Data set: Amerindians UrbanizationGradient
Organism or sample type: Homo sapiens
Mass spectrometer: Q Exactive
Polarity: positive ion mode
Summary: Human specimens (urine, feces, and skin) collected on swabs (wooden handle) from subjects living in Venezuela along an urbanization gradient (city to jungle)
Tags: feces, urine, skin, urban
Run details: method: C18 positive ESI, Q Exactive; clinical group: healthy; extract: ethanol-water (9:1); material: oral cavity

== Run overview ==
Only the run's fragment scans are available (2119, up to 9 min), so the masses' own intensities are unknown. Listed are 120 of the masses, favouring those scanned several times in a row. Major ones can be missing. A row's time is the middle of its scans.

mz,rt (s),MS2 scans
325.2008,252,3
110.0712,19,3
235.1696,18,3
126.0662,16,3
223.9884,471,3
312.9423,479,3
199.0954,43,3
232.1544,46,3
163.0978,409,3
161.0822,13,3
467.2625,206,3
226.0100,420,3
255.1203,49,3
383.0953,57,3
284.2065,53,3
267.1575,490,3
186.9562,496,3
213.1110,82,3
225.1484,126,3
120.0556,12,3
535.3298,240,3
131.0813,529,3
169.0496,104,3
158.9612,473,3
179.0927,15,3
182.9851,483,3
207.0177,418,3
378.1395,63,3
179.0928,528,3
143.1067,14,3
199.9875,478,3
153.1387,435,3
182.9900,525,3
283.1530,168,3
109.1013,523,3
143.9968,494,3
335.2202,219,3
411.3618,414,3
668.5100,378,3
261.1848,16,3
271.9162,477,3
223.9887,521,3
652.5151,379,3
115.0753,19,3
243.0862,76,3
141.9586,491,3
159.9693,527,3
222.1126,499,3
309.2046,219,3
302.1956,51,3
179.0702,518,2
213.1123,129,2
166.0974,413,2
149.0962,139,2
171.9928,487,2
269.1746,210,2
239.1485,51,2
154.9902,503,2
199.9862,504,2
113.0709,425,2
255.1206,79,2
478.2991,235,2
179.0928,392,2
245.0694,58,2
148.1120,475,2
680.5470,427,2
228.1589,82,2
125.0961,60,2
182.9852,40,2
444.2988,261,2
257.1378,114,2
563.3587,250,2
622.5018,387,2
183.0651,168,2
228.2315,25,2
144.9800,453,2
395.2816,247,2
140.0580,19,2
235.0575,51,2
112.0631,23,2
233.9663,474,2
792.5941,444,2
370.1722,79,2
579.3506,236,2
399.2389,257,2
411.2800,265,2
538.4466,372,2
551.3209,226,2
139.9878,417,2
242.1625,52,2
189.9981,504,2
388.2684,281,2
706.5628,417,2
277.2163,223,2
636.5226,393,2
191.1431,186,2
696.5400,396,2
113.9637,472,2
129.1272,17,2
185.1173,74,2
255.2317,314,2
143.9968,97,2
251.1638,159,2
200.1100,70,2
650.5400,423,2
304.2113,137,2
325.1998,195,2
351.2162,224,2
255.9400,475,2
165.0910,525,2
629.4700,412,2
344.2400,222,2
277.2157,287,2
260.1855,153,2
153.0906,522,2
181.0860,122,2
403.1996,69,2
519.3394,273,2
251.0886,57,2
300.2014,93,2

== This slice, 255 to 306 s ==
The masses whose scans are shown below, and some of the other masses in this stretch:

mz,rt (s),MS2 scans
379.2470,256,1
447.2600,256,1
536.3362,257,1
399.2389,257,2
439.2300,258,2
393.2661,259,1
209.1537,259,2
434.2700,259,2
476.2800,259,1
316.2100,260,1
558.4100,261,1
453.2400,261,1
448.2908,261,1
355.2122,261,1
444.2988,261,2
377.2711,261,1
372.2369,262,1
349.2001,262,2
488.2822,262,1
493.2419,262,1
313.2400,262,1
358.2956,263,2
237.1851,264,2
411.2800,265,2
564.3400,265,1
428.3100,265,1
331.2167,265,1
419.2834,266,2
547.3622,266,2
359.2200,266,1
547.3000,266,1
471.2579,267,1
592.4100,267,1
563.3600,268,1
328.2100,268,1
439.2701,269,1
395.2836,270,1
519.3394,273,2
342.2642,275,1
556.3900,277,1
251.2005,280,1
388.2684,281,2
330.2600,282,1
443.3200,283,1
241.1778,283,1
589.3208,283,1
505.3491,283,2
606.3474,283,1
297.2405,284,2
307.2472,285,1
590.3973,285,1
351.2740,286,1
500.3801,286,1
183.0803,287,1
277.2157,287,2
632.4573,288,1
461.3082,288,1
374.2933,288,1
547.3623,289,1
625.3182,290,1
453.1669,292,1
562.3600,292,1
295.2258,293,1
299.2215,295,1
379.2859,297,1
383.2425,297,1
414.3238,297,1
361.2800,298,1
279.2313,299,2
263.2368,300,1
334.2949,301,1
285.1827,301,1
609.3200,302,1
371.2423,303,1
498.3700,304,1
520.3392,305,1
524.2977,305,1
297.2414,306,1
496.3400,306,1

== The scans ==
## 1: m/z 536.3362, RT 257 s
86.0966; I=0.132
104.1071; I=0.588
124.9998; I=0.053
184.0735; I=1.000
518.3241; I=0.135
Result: A weak lead: LPC 18:2;O, C26H50NO8P, [M+H]+. (p = 0.79).
Annotated peaks:
  518.3241: C26H49NO7P+
  184.0735: C5H15NO4P+
  124.9998: C2H6O4P+
  104.1071: C5H14NO+
  86.0966: C5H12N+

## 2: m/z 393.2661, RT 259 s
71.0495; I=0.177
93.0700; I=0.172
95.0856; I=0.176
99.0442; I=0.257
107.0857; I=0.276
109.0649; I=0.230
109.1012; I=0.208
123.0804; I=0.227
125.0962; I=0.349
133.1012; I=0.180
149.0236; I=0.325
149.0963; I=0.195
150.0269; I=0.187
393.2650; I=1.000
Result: Candidate ion formulas, none certain: C20H41O5S+, score 0.87. If right, neutral C20H40O5S, [M+H]+. If C20H41O5S+: assigned product ions: 149.0963 C10H13O+, 109.1012 C8H13+, 109.0649 C7H9O+, 107.0857 C8H11+, 99.0442 C5H7O2+, 95.0856 C7H11+, 93.0700 C7H9+, 71.0495 C4H7O+. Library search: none.

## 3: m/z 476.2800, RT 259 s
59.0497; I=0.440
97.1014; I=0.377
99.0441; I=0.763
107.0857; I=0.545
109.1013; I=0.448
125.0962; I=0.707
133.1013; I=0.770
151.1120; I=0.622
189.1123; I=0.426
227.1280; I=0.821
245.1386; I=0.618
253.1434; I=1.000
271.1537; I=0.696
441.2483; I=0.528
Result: Low-mass fragments fit 151.1120 C10H15O+, 109.1013 C8H13+, 107.0857 C8H11+, 99.0441 C5H7O2+, 97.1014 C7H13+, 59.0497 C3H7O+. Formula: undetermined. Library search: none.

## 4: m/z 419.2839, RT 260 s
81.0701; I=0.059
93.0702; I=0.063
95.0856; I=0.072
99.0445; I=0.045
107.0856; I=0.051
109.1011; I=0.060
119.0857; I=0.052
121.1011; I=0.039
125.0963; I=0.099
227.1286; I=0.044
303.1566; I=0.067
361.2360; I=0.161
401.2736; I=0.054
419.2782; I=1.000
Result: Mass differences fit H2O to 401.2736. Low-mass fragments fit 119.0857 C9H11+, 109.1011 C8H13+, 107.0856 C8H11+, 99.0445 C5H7O2+, 95.0856 C7H11+, 93.0702 C7H9+, 81.0701 C6H9+. Formula: undetermined. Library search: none.

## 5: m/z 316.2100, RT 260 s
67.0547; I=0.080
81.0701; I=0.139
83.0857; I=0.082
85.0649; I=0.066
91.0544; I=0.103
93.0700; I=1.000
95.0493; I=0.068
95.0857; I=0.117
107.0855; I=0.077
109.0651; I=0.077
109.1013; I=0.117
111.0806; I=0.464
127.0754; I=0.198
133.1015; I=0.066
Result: C16H30NO5+; most likely C16H26O5 as [M+NH4]+. No structure assigned. This scan alone may not settle the call. (p = 0.80).
Annotated peaks:
  127.0754: C7H11O2+
  111.0806: C7H11O+
  109.1013: C8H13+
  109.0651: C7H9O+
  107.0855: C8H11+
  95.0857: C7H11+
  95.0493: C6H7O+
  93.0700: C7H9+
  91.0544: C7H7+
  85.0649: C5H9O+
  83.0857: C6H11+
  81.0701: C6H9+
  67.0547: C5H7+

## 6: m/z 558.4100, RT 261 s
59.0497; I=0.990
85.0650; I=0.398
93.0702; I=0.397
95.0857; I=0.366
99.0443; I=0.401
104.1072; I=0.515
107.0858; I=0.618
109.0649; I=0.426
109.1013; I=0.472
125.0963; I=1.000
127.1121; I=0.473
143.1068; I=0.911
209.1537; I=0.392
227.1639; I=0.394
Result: Low-mass fragments fit 143.1068 C8H15O2+, 127.1121 C8H15O+, 109.1013 C8H13+, 109.0649 C7H9O+, 107.0858 C8H11+, 104.1072 C5H14NO+, 99.0443 C5H7O2+, 95.0857 C7H11+, 93.0702 C7H9+, 85.0650 C5H9O+, 59.0497 C3H7O+. Possible markers: 104.1072 (choline). Formula: undetermined. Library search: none.

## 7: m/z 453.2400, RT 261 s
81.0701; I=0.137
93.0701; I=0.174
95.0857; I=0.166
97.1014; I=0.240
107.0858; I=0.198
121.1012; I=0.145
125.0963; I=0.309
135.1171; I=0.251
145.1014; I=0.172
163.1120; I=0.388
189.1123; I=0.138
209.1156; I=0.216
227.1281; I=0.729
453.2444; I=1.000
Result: Low-mass fragments fit 163.1120 C11H15O+, 145.1014 C11H13+, 135.1171 C10H15+, 107.0858 C8H11+, 97.1014 C7H13+, 95.0857 C7H11+, 93.0701 C7H9+, 81.0701 C6H9+. Candidate ion formulas, none certain: C26H33N2O5+, score 0.09. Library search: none.

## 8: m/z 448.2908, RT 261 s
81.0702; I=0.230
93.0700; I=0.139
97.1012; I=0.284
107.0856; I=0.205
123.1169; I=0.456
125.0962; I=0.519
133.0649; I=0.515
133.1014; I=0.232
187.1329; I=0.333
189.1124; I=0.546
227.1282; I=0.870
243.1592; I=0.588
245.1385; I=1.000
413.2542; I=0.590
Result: Ion formula probably C22H42NO8+.
Annotated peaks:
  413.2542: C22H37O7+
  245.1385: C12H21O5+
  243.1592: C13H23O4+
  227.1282: C12H19O4+
  189.1124: C9H17O4+
  187.1329: C10H19O3+
  133.0649: C9H9O+
  123.1169: C9H15+
  107.0856: C8H11+
  97.1012: C7H13+
  93.0700: C7H9+
  81.0702: C6H9+

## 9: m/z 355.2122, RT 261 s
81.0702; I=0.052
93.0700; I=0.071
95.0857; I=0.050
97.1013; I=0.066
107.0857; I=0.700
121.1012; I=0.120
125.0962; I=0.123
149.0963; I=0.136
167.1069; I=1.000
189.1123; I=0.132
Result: C19H31O6+; most likely C19H30O6 as [M+H]+. No structure assigned. (p = 0.89).
Annotated peaks:
  189.1123: C9H17O4+
  167.1069: C10H15O2+
  149.0963: C10H13O+
  107.0857: C8H11+
  97.1013: C7H13+
  95.0857: C7H11+
  93.0700: C7H9+
  81.0702: C6H9+

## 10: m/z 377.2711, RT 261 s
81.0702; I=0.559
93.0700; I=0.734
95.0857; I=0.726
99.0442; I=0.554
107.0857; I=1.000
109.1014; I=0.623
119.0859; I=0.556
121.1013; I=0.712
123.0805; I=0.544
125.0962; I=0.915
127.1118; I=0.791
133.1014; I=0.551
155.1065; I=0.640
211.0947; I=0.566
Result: Candidate ion formulas, none certain: C20H41O4S+, score 0.72. If right, neutral C20H40O4S, [M+H]+. If C20H41O4S+: fragments: 155.1065 C9H15O2+, 127.1118 C8H15O+, 119.0859 C9H11+, 109.1014 C8H13+, 107.0857 C8H11+, 99.0442 C5H7O2+, 95.0857 C7H11+, 93.0700 C7H9+, 81.0702 C6H9+. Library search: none.

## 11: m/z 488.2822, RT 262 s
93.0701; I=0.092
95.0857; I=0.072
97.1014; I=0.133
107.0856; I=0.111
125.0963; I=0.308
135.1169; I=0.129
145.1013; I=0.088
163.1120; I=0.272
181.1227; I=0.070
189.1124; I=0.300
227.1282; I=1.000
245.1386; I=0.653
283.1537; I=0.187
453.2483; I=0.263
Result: Low-mass fragments fit 163.1120 C11H15O+, 145.1013 C11H13+, 135.1169 C10H15+, 107.0856 C8H11+, 97.1014 C7H13+, 95.0857 C7H11+, 93.0701 C7H9+. Formula: undetermined. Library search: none.

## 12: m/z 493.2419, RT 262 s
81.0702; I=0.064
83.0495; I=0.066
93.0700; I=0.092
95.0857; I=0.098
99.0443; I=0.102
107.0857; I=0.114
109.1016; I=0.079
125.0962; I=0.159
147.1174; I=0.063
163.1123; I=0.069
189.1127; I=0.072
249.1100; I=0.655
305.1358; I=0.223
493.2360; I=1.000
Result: Low-mass fragments fit 163.1123 C11H15O+, 147.1174 C11H15+, 109.1016 C8H13+, 107.0857 C8H11+, 99.0443 C5H7O2+, 95.0857 C7H11+, 93.0700 C7H9+, 83.0495 C5H7O+, 81.0702 C6H9+. Candidate ion formulas, none certain: C24H38NaO9+, score 0.11. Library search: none.

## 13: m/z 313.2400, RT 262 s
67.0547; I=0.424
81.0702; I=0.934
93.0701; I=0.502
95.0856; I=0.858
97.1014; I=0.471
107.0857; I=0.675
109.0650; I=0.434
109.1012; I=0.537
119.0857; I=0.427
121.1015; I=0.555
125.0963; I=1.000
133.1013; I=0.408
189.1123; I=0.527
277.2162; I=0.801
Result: Low-mass fragments fit 109.1012 C8H13+, 109.0650 C7H9O+, 107.0857 C8H11+, 97.1014 C7H13+, 95.0856 C7H11+, 93.0701 C7H9+, 81.0702 C6H9+, 67.0547 C5H7+. Formula: undetermined. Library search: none.

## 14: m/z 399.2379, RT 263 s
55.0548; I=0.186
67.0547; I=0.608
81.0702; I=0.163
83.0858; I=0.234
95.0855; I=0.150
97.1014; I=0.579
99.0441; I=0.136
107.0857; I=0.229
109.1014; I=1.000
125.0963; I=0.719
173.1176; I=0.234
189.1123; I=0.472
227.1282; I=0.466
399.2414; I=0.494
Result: Ion formula probably C21H35O7+. This scan alone may not settle the call. (p = 0.72).
Annotated peaks:
  399.2414: C21H35O7+ (precursor)
  227.1282: C12H19O4+
  189.1123: C9H17O4+
  173.1176: C9H17O3+
  109.1014: C8H13+
  107.0857: C8H11+
  99.0441: C5H7O2+
  97.1014: C7H13+
  95.0855: C7H11+
  83.0858: C6H11+
  81.0702: C6H9+
  67.0547: C5H7+
  55.0548: C4H7+

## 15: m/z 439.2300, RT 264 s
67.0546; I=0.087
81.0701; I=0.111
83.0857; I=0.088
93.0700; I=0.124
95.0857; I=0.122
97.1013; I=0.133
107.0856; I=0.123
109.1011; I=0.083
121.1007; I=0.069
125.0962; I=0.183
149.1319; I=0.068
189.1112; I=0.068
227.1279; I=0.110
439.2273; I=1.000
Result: Low-mass fragments fit 149.1319 C11H17+, 109.1011 C8H13+, 107.0856 C8H11+, 97.1013 C7H13+, 95.0857 C7H11+, 93.0700 C7H9+, 83.0857 C6H11+, 81.0701 C6H9+, 67.0546 C5H7+. Candidate ion formulas, none certain: C21H36NaO8+, score 0.13. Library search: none.

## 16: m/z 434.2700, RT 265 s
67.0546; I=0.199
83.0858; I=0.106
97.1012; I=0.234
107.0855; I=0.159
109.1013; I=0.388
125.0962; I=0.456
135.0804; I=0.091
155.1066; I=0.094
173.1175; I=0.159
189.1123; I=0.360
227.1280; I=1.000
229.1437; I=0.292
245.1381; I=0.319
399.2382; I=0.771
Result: Low-mass fragments fit 173.1175 C9H17O3+, 155.1066 C9H15O2+, 135.0804 C9H11O+, 109.1013 C8H13+, 107.0855 C8H11+, 97.1012 C7H13+, 83.0858 C6H11+, 67.0546 C5H7+. Formula: undetermined. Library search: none.

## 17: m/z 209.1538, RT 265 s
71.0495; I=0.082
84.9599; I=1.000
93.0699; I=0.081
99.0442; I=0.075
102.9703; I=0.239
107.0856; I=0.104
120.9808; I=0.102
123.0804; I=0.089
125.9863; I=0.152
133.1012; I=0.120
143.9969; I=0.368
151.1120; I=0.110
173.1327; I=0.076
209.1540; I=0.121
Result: C13H21O2+; most likely C13H20O2 as [M+H]+. No structure assigned. Much of the strong signal is not assigned to this ion.

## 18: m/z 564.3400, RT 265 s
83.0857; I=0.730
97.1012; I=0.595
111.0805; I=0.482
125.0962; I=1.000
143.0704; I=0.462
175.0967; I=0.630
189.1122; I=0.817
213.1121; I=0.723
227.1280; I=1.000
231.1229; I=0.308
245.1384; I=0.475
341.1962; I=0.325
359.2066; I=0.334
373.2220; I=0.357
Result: Ion formula probably C27H50NO11+.
Annotated peaks:
  373.2220: C19H33O7+
  359.2066: C18H31O7+
  341.1962: C18H29O6+
  245.1384: C12H21O5+
  231.1229: C11H19O5+
  227.1280: C12H19O4+
  213.1121: C11H17O4+
  189.1122: C9H17O4+
  175.0967: C8H15O4+
  143.0704: C7H11O3+
  111.0805: C7H11O+
  97.1012: C7H13+
  83.0857: C6H11+

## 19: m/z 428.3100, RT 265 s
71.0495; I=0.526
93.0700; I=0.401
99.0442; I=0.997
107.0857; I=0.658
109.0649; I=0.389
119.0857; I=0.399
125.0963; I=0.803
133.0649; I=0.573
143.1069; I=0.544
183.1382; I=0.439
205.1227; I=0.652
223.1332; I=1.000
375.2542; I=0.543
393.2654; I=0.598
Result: Low-mass fragments fit 143.1069 C8H15O2+, 119.0857 C9H11+, 109.0649 C7H9O+, 107.0857 C8H11+, 99.0442 C5H7O2+, 93.0700 C7H9+, 71.0495 C4H7O+. Formula: undetermined. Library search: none.

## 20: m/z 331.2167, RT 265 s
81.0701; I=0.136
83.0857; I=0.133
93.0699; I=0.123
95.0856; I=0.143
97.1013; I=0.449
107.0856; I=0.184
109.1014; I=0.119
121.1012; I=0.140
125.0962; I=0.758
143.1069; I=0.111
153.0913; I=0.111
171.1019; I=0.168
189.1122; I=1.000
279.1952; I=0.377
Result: Low-mass fragments fit 143.1069 C8H15O2+, 109.1014 C8H13+, 107.0856 C8H11+, 97.1013 C7H13+, 95.0856 C7H11+, 93.0699 C7H9+, 83.0857 C6H11+, 81.0701 C6H9+. Formula: undetermined. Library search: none.

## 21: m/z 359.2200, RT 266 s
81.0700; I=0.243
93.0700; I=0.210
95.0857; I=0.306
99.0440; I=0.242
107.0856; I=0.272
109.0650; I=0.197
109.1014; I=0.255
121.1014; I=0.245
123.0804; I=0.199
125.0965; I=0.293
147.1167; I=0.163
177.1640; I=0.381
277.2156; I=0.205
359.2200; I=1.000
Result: Ion formula probably C20H32NaO4+. (p = 0.63).
Annotated peaks:
  359.2200: C20H32NaO4+ (precursor)
  277.2156: C18H29O2+
  177.1640: C13H21+
  147.1167: C11H15+
  109.1014: C8H13+
  109.0650: C7H9O+
  107.0856: C8H11+
  99.0440: C5H7O2+
  95.0857: C7H11+
  93.0700: C7H9+
  81.0700: C6H9+

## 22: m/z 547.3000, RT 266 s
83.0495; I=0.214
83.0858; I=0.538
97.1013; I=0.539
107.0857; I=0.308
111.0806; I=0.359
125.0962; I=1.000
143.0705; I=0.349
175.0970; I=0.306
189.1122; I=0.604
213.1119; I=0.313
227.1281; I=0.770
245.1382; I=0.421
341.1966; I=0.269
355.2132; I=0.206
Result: Low-mass fragments fit 143.0705 C7H11O3+, 111.0806 C7H11O+, 107.0857 C8H11+, 97.1013 C7H13+, 83.0858 C6H11+, 83.0495 C5H7O+. Candidate ion formulas, none certain: C29H43N2O8+, score 0.12. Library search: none.

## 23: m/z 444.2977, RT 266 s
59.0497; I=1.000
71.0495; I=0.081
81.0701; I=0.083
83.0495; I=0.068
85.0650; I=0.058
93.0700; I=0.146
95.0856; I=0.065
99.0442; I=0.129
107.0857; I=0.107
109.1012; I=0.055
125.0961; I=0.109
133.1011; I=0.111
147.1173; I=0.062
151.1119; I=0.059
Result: C23H42NO7+; most likely C23H38O7 as [M+NH4]+. No structure assigned. This scan alone may not settle the call. (p = 0.86).
Annotated peaks:
  151.1119: C10H15O+
  147.1173: C11H15+
  109.1012: C8H13+
  107.0857: C8H11+
  99.0442: C5H7O2+
  95.0856: C7H11+
  93.0700: C7H9+
  85.0650: C5H9O+
  83.0495: C5H7O+
  81.0701: C6H9+
  71.0495: C4H7O+
  59.0497: C3H7O+

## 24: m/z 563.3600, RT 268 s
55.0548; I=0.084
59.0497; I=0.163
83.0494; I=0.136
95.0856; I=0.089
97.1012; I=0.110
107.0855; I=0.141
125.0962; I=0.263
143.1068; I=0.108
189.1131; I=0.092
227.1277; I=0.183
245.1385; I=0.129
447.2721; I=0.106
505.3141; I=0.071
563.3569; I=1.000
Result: Low-mass fragments fit 143.1068 C8H15O2+, 107.0855 C8H11+, 97.1012 C7H13+, 95.0856 C7H11+, 83.0494 C5H7O+, 59.0497 C3H7O+, 55.0548 C4H7+. Candidate ion formulas, none certain: C32H51O8+, score 0.23. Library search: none.

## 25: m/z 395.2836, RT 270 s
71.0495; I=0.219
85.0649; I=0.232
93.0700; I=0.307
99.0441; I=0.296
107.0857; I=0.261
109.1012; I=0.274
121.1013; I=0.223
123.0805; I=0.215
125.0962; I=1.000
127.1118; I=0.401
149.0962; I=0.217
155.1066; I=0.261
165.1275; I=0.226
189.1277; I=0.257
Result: Low-mass fragments fit 165.1275 C11H17O+, 155.1066 C9H15O2+, 149.0962 C10H13O+, 127.1118 C8H15O+, 109.1012 C8H13+, 107.0857 C8H11+, 99.0441 C5H7O2+, 93.0700 C7H9+, 85.0649 C5H9O+, 71.0495 C4H7O+. Formula: undetermined. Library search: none.

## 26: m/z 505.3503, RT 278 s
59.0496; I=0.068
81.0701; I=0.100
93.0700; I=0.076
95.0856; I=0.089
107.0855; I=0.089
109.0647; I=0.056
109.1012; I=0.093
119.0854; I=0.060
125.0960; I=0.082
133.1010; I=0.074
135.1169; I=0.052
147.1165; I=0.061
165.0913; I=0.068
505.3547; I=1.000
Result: Ion formula probably C30H49O6+. This scan alone may not settle the call. (p = 0.84).
Annotated peaks:
  505.3547: C30H49O6+ (precursor)
  165.0913: C10H13O2+
  147.1165: C11H15+
  135.1169: C10H15+
  119.0854: C9H11+
  109.1012: C8H13+
  109.0647: C7H9O+
  107.0855: C8H11+
  95.0856: C7H11+
  93.0700: C7H9+
  81.0701: C6H9+
  59.0496: C3H7O+

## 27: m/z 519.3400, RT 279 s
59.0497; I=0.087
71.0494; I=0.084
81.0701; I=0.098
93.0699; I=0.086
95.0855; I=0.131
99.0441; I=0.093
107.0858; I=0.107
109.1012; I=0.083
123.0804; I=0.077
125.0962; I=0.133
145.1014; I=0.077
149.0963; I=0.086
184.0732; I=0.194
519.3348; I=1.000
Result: Low-mass fragments fit 149.0963 C10H13O+, 145.1014 C11H13+, 109.1012 C8H13+, 107.0858 C8H11+, 99.0441 C5H7O2+, 95.0855 C7H11+, 93.0699 C7H9+, 81.0701 C6H9+, 71.0494 C4H7O+, 59.0497 C3H7O+. Formula: undetermined. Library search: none.

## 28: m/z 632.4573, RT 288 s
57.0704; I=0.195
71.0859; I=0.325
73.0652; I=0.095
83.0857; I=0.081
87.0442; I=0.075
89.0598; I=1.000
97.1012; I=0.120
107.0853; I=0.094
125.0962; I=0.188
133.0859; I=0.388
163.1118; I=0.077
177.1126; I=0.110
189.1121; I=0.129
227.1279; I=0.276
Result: C30H66NO12+; most likely C30H62O12 as [M+NH4]+. No structure assigned. (p = 0.74).
Chance of each structure for C30H62O12 [M+NH4]+:
  CCCCCCCCOCCOCCOCCOCCOCCOCCOCCOCCOCCOCCOCCO: 0.37
  none of these: 0.63
Annotated peaks:
  227.1279: C12H19O4+
  189.1121: C9H17O4+
  177.1126: C8H17O4+
  163.1118: C11H15O+
  107.0853: C8H11+
  97.1012: C7H13+
  89.0598: C4H9O2+
  87.0442: C4H7O2+
  83.0857: C6H11+
  73.0652: C4H9O+
  71.0859: C5H11+
  57.0704: C4H9+

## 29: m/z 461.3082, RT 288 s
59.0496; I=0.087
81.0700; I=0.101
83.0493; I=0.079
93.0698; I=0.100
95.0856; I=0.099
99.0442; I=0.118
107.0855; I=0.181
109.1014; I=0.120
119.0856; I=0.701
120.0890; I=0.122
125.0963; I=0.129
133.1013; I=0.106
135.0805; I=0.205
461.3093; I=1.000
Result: Low-mass fragments fit 135.0805 C9H11O+, 119.0856 C9H11+, 109.1014 C8H13+, 107.0855 C8H11+, 99.0442 C5H7O2+, 95.0856 C7H11+, 93.0698 C7H9+, 83.0493 C5H7O+, 81.0700 C6H9+, 59.0496 C3H7O+. Candidate ion formulas, none certain: C28H45O3S+, score 0.30. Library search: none.

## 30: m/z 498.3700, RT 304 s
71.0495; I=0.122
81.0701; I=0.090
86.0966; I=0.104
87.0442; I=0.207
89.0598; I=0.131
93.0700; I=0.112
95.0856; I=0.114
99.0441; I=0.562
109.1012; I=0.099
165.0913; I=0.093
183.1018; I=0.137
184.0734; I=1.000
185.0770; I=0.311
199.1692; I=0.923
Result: Low-mass fragments fit 109.1012 C8H13+, 99.0441 C5H7O2+, 95.0856 C7H11+, 93.0700 C7H9+, 89.0598 C4H9O2+, 87.0442 C4H7O2+, 86.0966 C5H12N+, 81.0701 C6H9+, 71.0495 C4H7O+. Formula: undetermined. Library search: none.

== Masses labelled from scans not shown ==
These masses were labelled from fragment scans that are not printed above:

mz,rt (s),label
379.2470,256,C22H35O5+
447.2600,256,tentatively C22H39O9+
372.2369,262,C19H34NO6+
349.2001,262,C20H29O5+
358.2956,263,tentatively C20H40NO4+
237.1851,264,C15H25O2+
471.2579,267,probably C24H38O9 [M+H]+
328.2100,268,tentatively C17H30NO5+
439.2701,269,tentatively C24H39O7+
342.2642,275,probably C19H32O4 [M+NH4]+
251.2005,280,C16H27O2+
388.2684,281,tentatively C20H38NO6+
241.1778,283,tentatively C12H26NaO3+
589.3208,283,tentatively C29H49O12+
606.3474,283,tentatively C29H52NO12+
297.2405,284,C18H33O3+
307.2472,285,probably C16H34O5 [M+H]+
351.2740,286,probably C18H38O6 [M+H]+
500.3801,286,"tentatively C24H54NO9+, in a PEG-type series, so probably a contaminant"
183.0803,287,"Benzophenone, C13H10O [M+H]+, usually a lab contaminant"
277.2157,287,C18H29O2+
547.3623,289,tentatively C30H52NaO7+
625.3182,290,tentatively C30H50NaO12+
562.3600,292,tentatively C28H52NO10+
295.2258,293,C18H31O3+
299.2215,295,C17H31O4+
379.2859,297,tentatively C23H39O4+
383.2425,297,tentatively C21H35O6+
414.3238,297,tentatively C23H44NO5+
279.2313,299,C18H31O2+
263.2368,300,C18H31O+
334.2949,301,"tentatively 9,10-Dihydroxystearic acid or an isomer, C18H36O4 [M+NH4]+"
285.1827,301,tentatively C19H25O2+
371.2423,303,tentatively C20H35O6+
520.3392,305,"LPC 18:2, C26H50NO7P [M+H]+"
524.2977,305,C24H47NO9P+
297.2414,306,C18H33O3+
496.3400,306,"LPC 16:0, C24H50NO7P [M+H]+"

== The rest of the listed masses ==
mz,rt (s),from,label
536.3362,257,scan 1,"tentatively LPC 18:2;O, C26H50NO8P [M+H]+"
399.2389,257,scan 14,tentatively C21H35O7+
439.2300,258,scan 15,unlabelled
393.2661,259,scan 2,unlabelled
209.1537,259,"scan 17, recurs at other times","probably C13H20O2 [M+H]+ (the spectrum may be mixed) (perhaps background, or a peak's tail)"
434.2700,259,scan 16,unlabelled
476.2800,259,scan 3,unlabelled
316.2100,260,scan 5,probably C16H26O5 [M+NH4]+
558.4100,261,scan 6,unlabelled
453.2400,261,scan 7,unlabelled
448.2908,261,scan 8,tentatively C22H42NO8+
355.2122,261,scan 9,probably C19H30O6 [M+H]+
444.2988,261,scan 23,probably C23H38O7 [M+NH4]+
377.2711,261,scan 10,unlabelled
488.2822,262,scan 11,unlabelled
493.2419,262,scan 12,unlabelled
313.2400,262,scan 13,unlabelled
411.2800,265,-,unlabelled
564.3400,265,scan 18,tentatively C27H50NO11+
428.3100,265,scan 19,unlabelled
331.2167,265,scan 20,unlabelled
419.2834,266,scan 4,unlabelled
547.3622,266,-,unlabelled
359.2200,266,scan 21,tentatively C20H32NaO4+
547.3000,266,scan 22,unlabelled
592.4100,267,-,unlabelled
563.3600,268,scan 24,unlabelled
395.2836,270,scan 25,unlabelled
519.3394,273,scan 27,unlabelled
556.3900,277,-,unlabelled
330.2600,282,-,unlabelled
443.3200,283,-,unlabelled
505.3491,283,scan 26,tentatively C30H49O6+
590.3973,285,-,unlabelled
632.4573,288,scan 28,probably C30H62O12 [M+NH4]+
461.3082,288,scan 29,unlabelled
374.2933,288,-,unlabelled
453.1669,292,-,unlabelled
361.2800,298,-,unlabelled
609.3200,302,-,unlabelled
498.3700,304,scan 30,unlabelled